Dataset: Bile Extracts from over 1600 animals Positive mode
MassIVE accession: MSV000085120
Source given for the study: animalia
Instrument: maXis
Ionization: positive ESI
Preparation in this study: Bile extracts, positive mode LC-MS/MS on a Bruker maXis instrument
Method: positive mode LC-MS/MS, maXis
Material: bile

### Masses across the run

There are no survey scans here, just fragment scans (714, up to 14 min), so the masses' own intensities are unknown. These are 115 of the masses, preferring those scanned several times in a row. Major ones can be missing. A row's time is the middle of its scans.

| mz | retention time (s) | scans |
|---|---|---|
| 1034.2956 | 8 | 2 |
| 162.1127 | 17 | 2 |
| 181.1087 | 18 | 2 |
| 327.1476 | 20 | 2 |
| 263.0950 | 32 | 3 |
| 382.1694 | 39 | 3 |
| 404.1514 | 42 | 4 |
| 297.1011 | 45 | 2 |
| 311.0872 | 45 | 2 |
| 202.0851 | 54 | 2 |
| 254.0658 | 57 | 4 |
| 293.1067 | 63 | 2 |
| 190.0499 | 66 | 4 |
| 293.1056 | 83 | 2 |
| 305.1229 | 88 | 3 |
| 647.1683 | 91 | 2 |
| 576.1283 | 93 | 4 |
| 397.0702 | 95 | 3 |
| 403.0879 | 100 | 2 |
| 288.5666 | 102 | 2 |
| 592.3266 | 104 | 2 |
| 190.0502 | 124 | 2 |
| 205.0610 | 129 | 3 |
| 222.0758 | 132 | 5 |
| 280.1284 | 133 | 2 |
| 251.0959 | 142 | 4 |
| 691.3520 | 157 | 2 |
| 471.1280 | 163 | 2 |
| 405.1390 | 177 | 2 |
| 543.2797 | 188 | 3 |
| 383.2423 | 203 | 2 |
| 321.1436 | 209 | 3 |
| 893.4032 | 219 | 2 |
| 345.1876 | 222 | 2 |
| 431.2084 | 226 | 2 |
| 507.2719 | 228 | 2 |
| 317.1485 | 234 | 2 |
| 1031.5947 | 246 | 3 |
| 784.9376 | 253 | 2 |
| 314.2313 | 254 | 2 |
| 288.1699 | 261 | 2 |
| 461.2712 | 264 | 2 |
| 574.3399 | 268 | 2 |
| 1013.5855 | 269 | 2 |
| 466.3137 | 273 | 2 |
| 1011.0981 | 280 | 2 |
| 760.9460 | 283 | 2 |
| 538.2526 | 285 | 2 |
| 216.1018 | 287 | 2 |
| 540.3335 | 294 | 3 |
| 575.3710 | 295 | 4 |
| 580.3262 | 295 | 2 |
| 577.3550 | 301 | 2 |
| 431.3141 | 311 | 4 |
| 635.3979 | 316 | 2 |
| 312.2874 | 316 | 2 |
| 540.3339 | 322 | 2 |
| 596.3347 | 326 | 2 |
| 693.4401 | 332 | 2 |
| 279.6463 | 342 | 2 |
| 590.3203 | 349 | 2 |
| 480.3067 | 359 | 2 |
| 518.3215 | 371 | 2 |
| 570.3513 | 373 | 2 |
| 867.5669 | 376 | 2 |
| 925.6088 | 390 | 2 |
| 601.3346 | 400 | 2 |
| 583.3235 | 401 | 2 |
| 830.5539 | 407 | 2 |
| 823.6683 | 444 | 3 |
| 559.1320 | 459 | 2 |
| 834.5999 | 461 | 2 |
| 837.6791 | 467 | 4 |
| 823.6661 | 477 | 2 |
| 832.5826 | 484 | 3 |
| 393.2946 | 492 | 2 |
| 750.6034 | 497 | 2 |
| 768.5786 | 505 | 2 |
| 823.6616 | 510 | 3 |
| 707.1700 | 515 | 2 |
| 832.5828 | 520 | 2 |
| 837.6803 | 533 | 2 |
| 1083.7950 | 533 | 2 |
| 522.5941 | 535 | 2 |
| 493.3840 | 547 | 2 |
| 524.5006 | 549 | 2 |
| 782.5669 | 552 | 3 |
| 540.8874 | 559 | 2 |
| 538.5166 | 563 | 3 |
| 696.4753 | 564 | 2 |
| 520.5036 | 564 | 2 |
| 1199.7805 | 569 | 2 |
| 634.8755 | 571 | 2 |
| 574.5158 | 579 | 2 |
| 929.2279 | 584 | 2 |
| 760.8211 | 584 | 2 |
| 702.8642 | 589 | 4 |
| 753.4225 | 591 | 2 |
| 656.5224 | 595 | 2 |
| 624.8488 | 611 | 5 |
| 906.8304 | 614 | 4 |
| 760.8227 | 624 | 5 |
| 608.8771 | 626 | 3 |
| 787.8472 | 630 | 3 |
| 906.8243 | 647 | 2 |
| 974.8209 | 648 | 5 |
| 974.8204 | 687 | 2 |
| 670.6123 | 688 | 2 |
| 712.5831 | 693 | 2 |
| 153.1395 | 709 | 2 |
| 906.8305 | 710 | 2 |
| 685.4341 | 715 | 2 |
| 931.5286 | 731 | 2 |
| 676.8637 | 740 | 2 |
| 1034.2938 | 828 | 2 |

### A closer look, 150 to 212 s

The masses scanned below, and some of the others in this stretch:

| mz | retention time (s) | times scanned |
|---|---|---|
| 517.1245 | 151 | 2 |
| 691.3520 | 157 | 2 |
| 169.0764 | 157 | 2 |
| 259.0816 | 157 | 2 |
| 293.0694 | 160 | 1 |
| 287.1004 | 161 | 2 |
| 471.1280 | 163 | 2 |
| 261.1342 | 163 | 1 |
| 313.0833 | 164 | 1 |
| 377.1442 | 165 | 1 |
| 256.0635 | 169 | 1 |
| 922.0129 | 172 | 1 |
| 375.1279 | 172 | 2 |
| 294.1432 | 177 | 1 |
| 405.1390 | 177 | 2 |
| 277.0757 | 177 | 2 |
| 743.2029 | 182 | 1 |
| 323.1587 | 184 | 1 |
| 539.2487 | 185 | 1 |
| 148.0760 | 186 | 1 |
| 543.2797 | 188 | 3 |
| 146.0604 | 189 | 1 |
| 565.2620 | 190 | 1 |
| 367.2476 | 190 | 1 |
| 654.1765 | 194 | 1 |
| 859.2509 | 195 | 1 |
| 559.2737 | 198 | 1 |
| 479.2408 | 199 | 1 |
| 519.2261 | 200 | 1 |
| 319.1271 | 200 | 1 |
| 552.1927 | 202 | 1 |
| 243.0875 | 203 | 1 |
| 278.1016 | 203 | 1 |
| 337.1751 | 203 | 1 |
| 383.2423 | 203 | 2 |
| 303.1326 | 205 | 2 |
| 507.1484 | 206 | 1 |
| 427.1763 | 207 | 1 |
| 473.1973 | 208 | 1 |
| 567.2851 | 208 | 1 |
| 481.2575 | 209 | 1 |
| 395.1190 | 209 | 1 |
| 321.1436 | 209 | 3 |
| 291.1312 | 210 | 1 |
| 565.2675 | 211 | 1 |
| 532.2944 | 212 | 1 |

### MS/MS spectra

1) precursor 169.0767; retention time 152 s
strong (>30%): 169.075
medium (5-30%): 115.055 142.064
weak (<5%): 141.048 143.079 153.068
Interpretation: Likely formula C11H8N2 ([M+H]+, ion C11H9N2+). Estimated probability 0.92.
Assigned peaks:
  169.075 C11H9N2+ (precursor)
  142.064 C10H8N+ (HCN lost)
  115.055 C9H7+ (C2H2N2 lost)
Structure candidates for C11H8N2 [M+H]+, most likely first:
  Norharman, c1ccc2c(c1)[nH]c1cnccc12, p=0.38
  Carboline, c1ccc2c(c1)[nH]c1ncccc12, p=0.15
  5-Carboline, c1ccc2c(c1)[nH]c1ccncc12, p=0.04
  none of these, p=0.43

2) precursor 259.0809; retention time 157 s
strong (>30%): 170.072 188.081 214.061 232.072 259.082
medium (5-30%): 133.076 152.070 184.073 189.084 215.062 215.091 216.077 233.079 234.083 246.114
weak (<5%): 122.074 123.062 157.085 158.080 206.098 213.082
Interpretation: Likely formula C12H10N4O3 ([M+H]+, ion C12H11N4O3+). Estimated probability 0.93.
Assigned peaks:
  259.082 C12H11N4O3+ (precursor)
  232.072 C11H10N3O3+ (HCN lost)
  216.077 C11H10N3O2+ (HNCO lost)
  215.091 C11H11N4O+ (CO2 lost)
  214.061 C11H8N3O2+ (CH3NO lost)
  188.081 C10H10N3O+ (C2HNO2 lost)
  170.072 C10H8N3+ (C2H3NO3 lost)
  133.076 C8H9N2+
Structure candidates for C12H10N4O3 [M+H]+, most likely first:
  8-methoxy-7-methyl-1H-benzo[g]pteridine-2,4-dione, COc1cc2nc3[nH]c(=O)[nH]c(=O)c3nc2cc1C, p=0.09
  11-hydroxylumichrome, Cc1cc2nc3[nH]c(=O)[nH]c(=O)c3nc2cc1CO, p=0.07
  none of these, p=0.84

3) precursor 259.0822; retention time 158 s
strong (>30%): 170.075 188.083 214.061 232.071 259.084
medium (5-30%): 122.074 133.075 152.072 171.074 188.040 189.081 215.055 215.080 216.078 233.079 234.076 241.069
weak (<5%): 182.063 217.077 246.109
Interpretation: Likely formula C12H10N4O3 ([M+H]+, ion C12H11N4O3+). Estimated probability 0.93. Class: Pteridines and derivatives.
Assigned peaks:
  259.084 C12H11N4O3+ (precursor)
  232.071 C11H10N3O3+ (HCN lost)
  216.078 C11H10N3O2+ (HNCO lost)
  215.055 C10H7N4O2+ (C2H4O lost)
  214.061 C11H8N3O2+ (CH3NO lost)
  188.083 C10H10N3O+ (C2HNO2 lost)
  133.075 C8H9N2+
Structure candidates for C12H10N4O3 [M+H]+, most likely first:
  11-hydroxylumichrome, Cc1cc2nc3[nH]c(=O)[nH]c(=O)c3nc2cc1CO, p=0.30
  8-(hydroxymethyl)-7-methyl-1H-benzo[g]pteridine-2,4-dione, Cc1cc2nc3c(=O)[nH]c(=O)nc-3[nH]c2cc1CO (in silico), p=0.06
  none of these, p=0.64

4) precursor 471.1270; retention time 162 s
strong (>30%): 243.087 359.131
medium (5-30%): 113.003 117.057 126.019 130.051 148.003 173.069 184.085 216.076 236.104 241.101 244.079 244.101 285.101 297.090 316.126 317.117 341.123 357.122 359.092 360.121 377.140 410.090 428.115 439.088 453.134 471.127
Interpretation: Tentatively COP(=O)(O)OCC(O)C(O)C(O)Cn1c2nc(=O)[nH]c(=O)c-2nc2cc(C)c(C)cc21 or a related isomer (C18H23N4O9P, [M+H]+). Estimated probability 0.50.
Assigned peaks:
  471.127 C18H24N4O9P+ (precursor)
  184.085 C4H15N3O3P+
  126.019 C5H4NO3+
Structure candidates for C18H23N4O9P [M+H]+, most likely first:
  COP(=O)(O)OCC(O)C(O)C(O)Cn1c2nc(=O)[nH]c(=O)c-2nc2cc(C)c(C)cc21, p=0.40
  none of these, p=0.60

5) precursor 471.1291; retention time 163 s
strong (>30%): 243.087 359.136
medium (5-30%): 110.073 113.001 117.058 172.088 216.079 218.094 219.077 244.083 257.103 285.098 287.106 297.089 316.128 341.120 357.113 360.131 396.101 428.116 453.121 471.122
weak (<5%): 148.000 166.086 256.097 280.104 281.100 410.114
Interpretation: Tentative composition C18H24N4O9P+. Estimated probability 0.59.
Assigned peaks:
  471.122 C18H24N4O9P+ (precursor)
  453.121 C18H22N4O8P+ (H2O lost)
  410.114 C17H21N3O7P+ (CH3NO2 lost)
  166.086 C9H12NO2+
Structure candidates for C18H23N4O9P [M+H]+, most likely first:
  COP(=O)(O)OCC(O)C(O)C(O)Cn1c2nc(=O)[nH]c(=O)c-2nc2cc(C)c(C)cc21, p=0.37
  none of these, p=0.63

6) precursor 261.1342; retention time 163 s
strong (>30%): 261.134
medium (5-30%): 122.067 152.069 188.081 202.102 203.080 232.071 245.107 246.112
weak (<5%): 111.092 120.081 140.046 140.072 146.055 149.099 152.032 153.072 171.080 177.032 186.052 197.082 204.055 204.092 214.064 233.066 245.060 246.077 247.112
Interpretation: Fragments with one fitting formula: 140.072 C7H10NO2+, 120.081 C8H10N+.

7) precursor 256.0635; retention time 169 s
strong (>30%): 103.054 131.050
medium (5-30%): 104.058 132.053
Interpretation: Candidate ion formulas, none certain: C11H14NO4S+ 0.56. Top candidate: [M+H]+ of C11H13NO4S. If C11H14NO4S+: assigned ions: 131.050 C9H7O+, 103.054 C8H7+.

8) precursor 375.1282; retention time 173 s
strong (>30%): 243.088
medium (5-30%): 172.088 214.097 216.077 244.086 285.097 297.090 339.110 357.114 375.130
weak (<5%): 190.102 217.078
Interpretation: Likely formula C17H18N4O6 ([M+H]+, ion C17H19N4O6+). Estimated probability 0.93.
Assigned peaks:
  375.130 C17H19N4O6+ (precursor)
  339.110 C17H15N4O4+ (2 H2O lost)
  297.090 C16H13N2O4+ (CH6N2O2 lost)
  285.097 C14H13N4O3+ (C3H6O3 lost)
  244.086 C16H10N3+
  243.088 C12H11N4O2+
  216.077 C11H10N3O2+
  214.097 C12H12N3O+
Structure candidates for C17H18N4O6 [M+H]+, most likely first:
  Cc1cc2nc3c(=O)[nH]c(=O)nc-3n(CC(O)C(O)C(=O)CO)c2cc1C, p=0.27
  Cc1cc2nc3c(=O)[nH]c(=O)nc-3n(CC3OC(O)C(O)C3O)c2cc1C, p=0.06
  none of these, p=0.67

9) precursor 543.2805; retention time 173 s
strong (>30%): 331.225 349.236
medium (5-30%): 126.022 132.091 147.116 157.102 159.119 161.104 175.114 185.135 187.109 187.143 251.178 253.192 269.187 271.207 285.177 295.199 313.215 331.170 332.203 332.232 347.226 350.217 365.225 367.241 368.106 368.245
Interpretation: The ion is C27H43O11+. Estimated probability 0.91.
Assigned peaks:
  349.236 C21H33O4+
  331.225 C21H31O3+
  313.215 C21H29O2+
  271.207 C19H27O+
  269.187 C19H25O+
  251.178 C19H23+
  157.102 C12H13+
  147.116 C11H15+
Structure candidates for C27H42O11 [M+H]+, most likely first:
  Cortolone-3-glucuronide, CC12CC(OC3OC(C(=O)O)C(O)C(O)C3O)CCC1CCC1C2C(=O)CC2(C)C1CCC2(O)C(O)CO, p=0.16
  CC12CCC(OC3OC(C(=O)O)C(O)C(O)C3O)CC1CCC1C2C(=O)CC2(C)C1CCC2(O)C(O)CO, p=0.06
  none of these, p=0.78

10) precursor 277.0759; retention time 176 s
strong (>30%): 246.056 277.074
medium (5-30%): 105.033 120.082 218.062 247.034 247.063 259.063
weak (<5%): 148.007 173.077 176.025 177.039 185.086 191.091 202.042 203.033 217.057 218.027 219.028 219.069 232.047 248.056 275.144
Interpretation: Candidate ion formulas, none certain: C12H13N4O2S+ 0.19.

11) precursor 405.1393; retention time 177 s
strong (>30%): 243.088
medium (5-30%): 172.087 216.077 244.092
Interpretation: Neutral losses: C6H10O5 to 243.088. Candidate ion formulas, none certain: C18H21N4O7+ 0.18.

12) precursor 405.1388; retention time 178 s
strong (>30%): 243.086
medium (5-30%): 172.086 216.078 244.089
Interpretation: Neutral losses: C6H10O5 to 243.086. Candidate ion formulas, none certain: C21H22N2NaO5+ 0.22.

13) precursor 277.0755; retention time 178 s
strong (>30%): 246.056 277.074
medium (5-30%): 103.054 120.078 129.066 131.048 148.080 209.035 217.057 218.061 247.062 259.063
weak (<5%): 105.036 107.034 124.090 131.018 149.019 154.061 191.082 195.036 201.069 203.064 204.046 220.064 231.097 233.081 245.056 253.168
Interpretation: Neutral losses: C2H4O2 to 217.057. Candidate ion formulas, none certain: C12H13N4O2S+ 0.29.

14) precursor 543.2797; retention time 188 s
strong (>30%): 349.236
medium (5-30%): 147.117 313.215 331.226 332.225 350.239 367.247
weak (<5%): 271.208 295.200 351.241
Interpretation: Likely formula C27H42O11 ([M+H]+, ion C27H43O11+). Estimated probability 0.88. Class: Steroids and steroid derivatives.
Assigned peaks:
  367.247 C21H35O5+
  349.236 C21H33O4+
  331.226 C21H31O3+
  313.215 C21H29O2+
  271.208 C19H27O+
  147.117 C11H15+
Structure candidates for C27H42O11 [M+H]+, most likely first:
  Cortolone-3-glucuronide, CC12CC(OC3OC(C(=O)O)C(O)C(O)C3O)CCC1CCC1C2C(=O)CC2(C)C1CCC2(O)C(O)CO, p=0.33
  CC12CCC(OC3OC(C(=O)O)C(O)C(O)C3O)CC1CCC1C2C(=O)CC2(C)C1CCC2(O)C(O)CO, p=0.18
  none of these, p=0.49

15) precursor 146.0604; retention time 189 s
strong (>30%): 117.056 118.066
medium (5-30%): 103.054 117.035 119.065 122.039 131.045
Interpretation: The ion is C9H8NO+. Estimated probability 1.00.
Assigned peaks:
  118.066 C8H8N+ (CO lost)
  103.054 C8H7+ (HNCO lost)

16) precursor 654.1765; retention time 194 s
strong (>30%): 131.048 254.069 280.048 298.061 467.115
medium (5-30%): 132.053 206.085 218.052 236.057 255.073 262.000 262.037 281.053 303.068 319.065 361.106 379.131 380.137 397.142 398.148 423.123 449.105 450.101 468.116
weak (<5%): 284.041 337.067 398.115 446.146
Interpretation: Tentative composition C26H42KNNaO10S2+. Another ion of the same compound would help confirm this. Estimated probability 0.58.
Assigned peaks:
  218.052 C4H12NO9+
  206.085 C8H16NO3S+

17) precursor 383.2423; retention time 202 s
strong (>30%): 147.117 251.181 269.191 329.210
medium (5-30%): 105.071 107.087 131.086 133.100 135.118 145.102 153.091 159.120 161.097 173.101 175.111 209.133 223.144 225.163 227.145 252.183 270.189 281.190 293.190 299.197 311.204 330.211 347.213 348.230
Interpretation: Likely formula C21H34O6 ([M+H]+, ion C21H35O6+). Estimated probability 0.91.
Assigned peaks:
  329.210 C21H29O3+ (3 H2O lost)
  293.190 C21H25O+
  281.190 C20H25O+
  269.191 C19H25O+
  251.181 C19H23+
  209.133 C16H17+
  175.111 C12H15O+
  161.097 C11H13O+
  153.091 C9H13O2+
  147.117 C11H15+
  145.102 C11H13+
  135.118 C10H15+
  133.100 C10H13+
  131.086 C10H11+
  107.087 C8H11+
  105.071 C8H9+

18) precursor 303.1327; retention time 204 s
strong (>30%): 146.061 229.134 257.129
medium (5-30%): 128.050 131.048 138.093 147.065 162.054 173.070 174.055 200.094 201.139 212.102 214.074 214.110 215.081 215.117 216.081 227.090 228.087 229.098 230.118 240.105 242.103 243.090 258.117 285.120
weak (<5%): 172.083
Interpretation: The ion is C16H19N2O4+. Estimated probability 0.98.
Assigned peaks:
  257.129 C15H17N2O2+ (CH2O2 lost)
  230.118 C14H16NO2+ (C2H3NO2 lost)
  229.134 C14H17N2O+ (C2H2O3 lost)
  229.098 C13H13N2O2+ (C3H6O2 lost)
  215.117 C13H15N2O+ (C3H4O3 lost)
  215.081 C12H11N2O2+ (C4H8O2 lost)
  201.139 C13H17N2+
  174.055 C10H8NO2+
  173.070 C10H9N2O+
  162.054 C9H8NO2+
  146.061 C9H8NO+
  131.048 C9H7O+
  128.050 C9H6N+

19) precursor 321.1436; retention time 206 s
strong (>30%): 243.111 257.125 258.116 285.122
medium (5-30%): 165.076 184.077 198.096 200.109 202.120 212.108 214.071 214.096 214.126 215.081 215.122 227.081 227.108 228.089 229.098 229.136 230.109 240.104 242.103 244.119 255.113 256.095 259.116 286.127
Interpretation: Tentative composition C16H21N2O5+. Another ion of the same compound would help confirm this. Estimated probability 0.89.
Assigned peaks:
  285.122 C16H17N2O3+ (2 H2O lost)
  256.095 C15H14NO3+
  255.113 C15H15N2O2+
  244.119 C11H18NO5+ (C5H3N lost)
  243.111 C14H15N2O2+ (C2H6O3 lost)
  242.103 C11H16NO5+ (C5H5N lost)
  240.104 C15H14NO2+
  229.136 C14H17N2O+ (C2H4O4 lost)
  229.098 C13H13N2O2+ (C3H8O3 lost)
  227.108 C15H15O2+ (CH6N2O3 lost)
  227.081 C13H11N2O2+
  215.081 C12H11N2O2+
  214.071 C9H12NO5+
  212.108 C14H14NO+
  184.077 C12H10NO+
  165.076 C6H13O5+

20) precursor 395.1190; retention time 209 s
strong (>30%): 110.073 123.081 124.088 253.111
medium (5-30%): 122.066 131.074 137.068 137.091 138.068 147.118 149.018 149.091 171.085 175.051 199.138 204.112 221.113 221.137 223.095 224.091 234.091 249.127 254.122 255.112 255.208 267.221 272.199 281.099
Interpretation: Tentative composition C17H20FN4O4S+. Estimated probability 0.66.
Assigned peaks:
  249.127 C15H18FO2+
  204.112 C11H14N3O+
  171.085 C9H15OS+
  149.091 C5H13N2O3+
  137.091 C4H13N2O3+
  131.074 C4H8FN4+
Structure candidates for C17H19FN4O4S [M+H]+, most likely first:
  O=C(O)c1ccc(S(=O)(=O)N2CCN(c3cc(C4CC4)[nH]n3)CC2)cc1F, p=0.44
  none of these, p=0.56

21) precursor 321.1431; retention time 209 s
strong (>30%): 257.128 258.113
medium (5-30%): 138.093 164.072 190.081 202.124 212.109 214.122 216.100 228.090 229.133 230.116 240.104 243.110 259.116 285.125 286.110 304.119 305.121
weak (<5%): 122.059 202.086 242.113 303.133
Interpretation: The ion is C16H21N2O5+. Estimated probability 1.00.
Assigned peaks:
  304.119 C16H18NO5+ (NH3 lost)
  303.133 C16H19N2O4+ (H2O lost)
  286.110 C16H16NO4+ (H2O + NH3 lost)
  285.125 C16H17N2O3+ (2 H2O lost)
  258.113 C15H16NO3+ (CH5NO2 lost)
  257.128 C15H17N2O2+ (CH2O2 + H2O lost)
  240.104 C15H14NO2+
  230.116 C14H16NO2+ (C2H5NO3 lost)
  229.133 C14H17N2O+ (C2H4O4 lost)
  216.100 C13H14NO2+
  214.122 C14H16NO+
  212.109 C14H14NO+
  202.124 C13H16NO+
  202.086 C12H12NO2+
  164.072 C9H10NO2+
  138.093 C8H12NO+
  122.059 C7H8NO+

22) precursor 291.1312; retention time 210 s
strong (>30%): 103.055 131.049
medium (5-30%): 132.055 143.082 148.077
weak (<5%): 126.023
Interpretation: Tentative composition C15H19N2O4+. A better scan would help confirm this. Estimated probability 0.67.
Assigned peaks:
  148.077 C9H10NO+
  143.082 C6H11N2O2+
  131.049 C9H7O+
  103.055 C8H7+

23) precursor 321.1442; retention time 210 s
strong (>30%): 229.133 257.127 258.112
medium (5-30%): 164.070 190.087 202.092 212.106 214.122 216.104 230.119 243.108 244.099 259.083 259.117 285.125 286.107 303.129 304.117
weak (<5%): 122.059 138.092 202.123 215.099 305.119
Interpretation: Likely formula C16H20N2O5 ([M+H]+, ion C16H21N2O5+). Estimated probability 0.77.
Assigned peaks:
  304.117 C16H18NO5+ (NH3 lost)
  286.107 C16H16NO4+ (H2O + NH3 lost)
  285.125 C16H17N2O3+ (2 H2O lost)
  258.112 C15H16NO3+ (CH5NO2 lost)
  257.127 C15H17N2O2+ (CH2O2 + H2O lost)
  244.099 C14H14NO3+ (C2H7NO2 lost)
  230.119 C14H16NO2+ (C2H5NO3 lost)
  229.133 C14H17N2O+ (C2H4O4 lost)
  216.104 C13H14NO2+
  214.122 C14H16NO+
  212.106 C14H14NO+
  202.123 C13H16NO+
  190.087 C11H12NO2+
  164.070 C9H10NO2+
  138.092 C8H12NO+
  122.059 C7H8NO+

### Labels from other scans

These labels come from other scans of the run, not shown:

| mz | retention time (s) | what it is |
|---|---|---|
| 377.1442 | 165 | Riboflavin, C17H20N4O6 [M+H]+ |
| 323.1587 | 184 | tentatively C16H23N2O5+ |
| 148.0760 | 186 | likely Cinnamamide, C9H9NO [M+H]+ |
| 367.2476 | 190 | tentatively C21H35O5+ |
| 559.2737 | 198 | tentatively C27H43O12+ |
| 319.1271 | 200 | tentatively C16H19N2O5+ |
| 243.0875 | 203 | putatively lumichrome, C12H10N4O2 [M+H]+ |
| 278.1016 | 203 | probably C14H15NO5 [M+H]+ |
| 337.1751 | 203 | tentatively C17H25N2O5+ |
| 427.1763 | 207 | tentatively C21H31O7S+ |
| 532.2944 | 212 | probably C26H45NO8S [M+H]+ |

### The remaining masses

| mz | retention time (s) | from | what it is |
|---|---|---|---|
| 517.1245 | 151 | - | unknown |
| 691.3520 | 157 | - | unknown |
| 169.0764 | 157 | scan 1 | probably C11H8N2 [M+H]+ |
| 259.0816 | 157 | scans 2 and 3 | probably C12H10N4O3 [M+H]+ |
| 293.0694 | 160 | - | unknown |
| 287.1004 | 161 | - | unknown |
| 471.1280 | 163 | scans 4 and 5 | tentatively COP(=O)(O)OCC(O)C(O)C(O)Cn1c2nc(=O)[nH]c(=O)c-2nc2cc(C)c(C)cc21 or an isomer, C18H23N4O9P [M+H]+ |
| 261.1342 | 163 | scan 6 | unknown |
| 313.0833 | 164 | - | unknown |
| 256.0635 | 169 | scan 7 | unknown |
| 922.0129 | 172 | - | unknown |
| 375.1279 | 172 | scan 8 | probably C17H18N4O6 [M+H]+ |
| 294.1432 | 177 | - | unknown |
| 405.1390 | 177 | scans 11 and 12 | unknown |
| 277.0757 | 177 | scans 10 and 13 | unknown |
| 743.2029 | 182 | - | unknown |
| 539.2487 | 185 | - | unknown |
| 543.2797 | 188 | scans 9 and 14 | probably C27H42O11 [M+H]+ |
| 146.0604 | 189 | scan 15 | C9H8NO+ |
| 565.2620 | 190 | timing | probably [M+Na]+ of the molecule that gives 543.2797 (C27H42O11) |
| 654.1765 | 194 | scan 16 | tentatively C26H42KNNaO10S2+ |
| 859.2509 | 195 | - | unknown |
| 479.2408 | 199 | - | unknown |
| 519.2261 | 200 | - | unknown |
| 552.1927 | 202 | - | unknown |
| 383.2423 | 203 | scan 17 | probably C21H34O6 [M+H]+ |
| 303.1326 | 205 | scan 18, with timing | probably [M+H-H2O]+ of the molecule that gives 321.1436 (C16H20N2O5) |
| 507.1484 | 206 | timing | probably [2M+Na]+ of the molecule that gives 243.0875 (putatively lumichrome) |
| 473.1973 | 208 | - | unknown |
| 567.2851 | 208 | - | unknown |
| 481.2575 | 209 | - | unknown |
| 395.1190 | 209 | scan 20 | tentatively C17H20FN4O4S+ |
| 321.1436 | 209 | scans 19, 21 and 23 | probably C16H20N2O5 [M+H]+ |
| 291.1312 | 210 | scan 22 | tentatively C15H19N2O4+ |
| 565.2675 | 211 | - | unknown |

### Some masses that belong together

- At 188 s, 2 masses probably come from one molecule, C27H42O11: 543.2797 [M+H]+ and 565.2620 [M+Na]+.
- At 203 s, 2 masses probably come from one molecule, putatively lumichrome (C12H10N4O2): 243.0875 [M+H]+ and 507.1484 [2M+Na]+.
- At 209 s, 2 masses probably come from one molecule, C16H20N2O5: 321.1436 [M+H]+ and 303.1326 [M+H-H2O]+.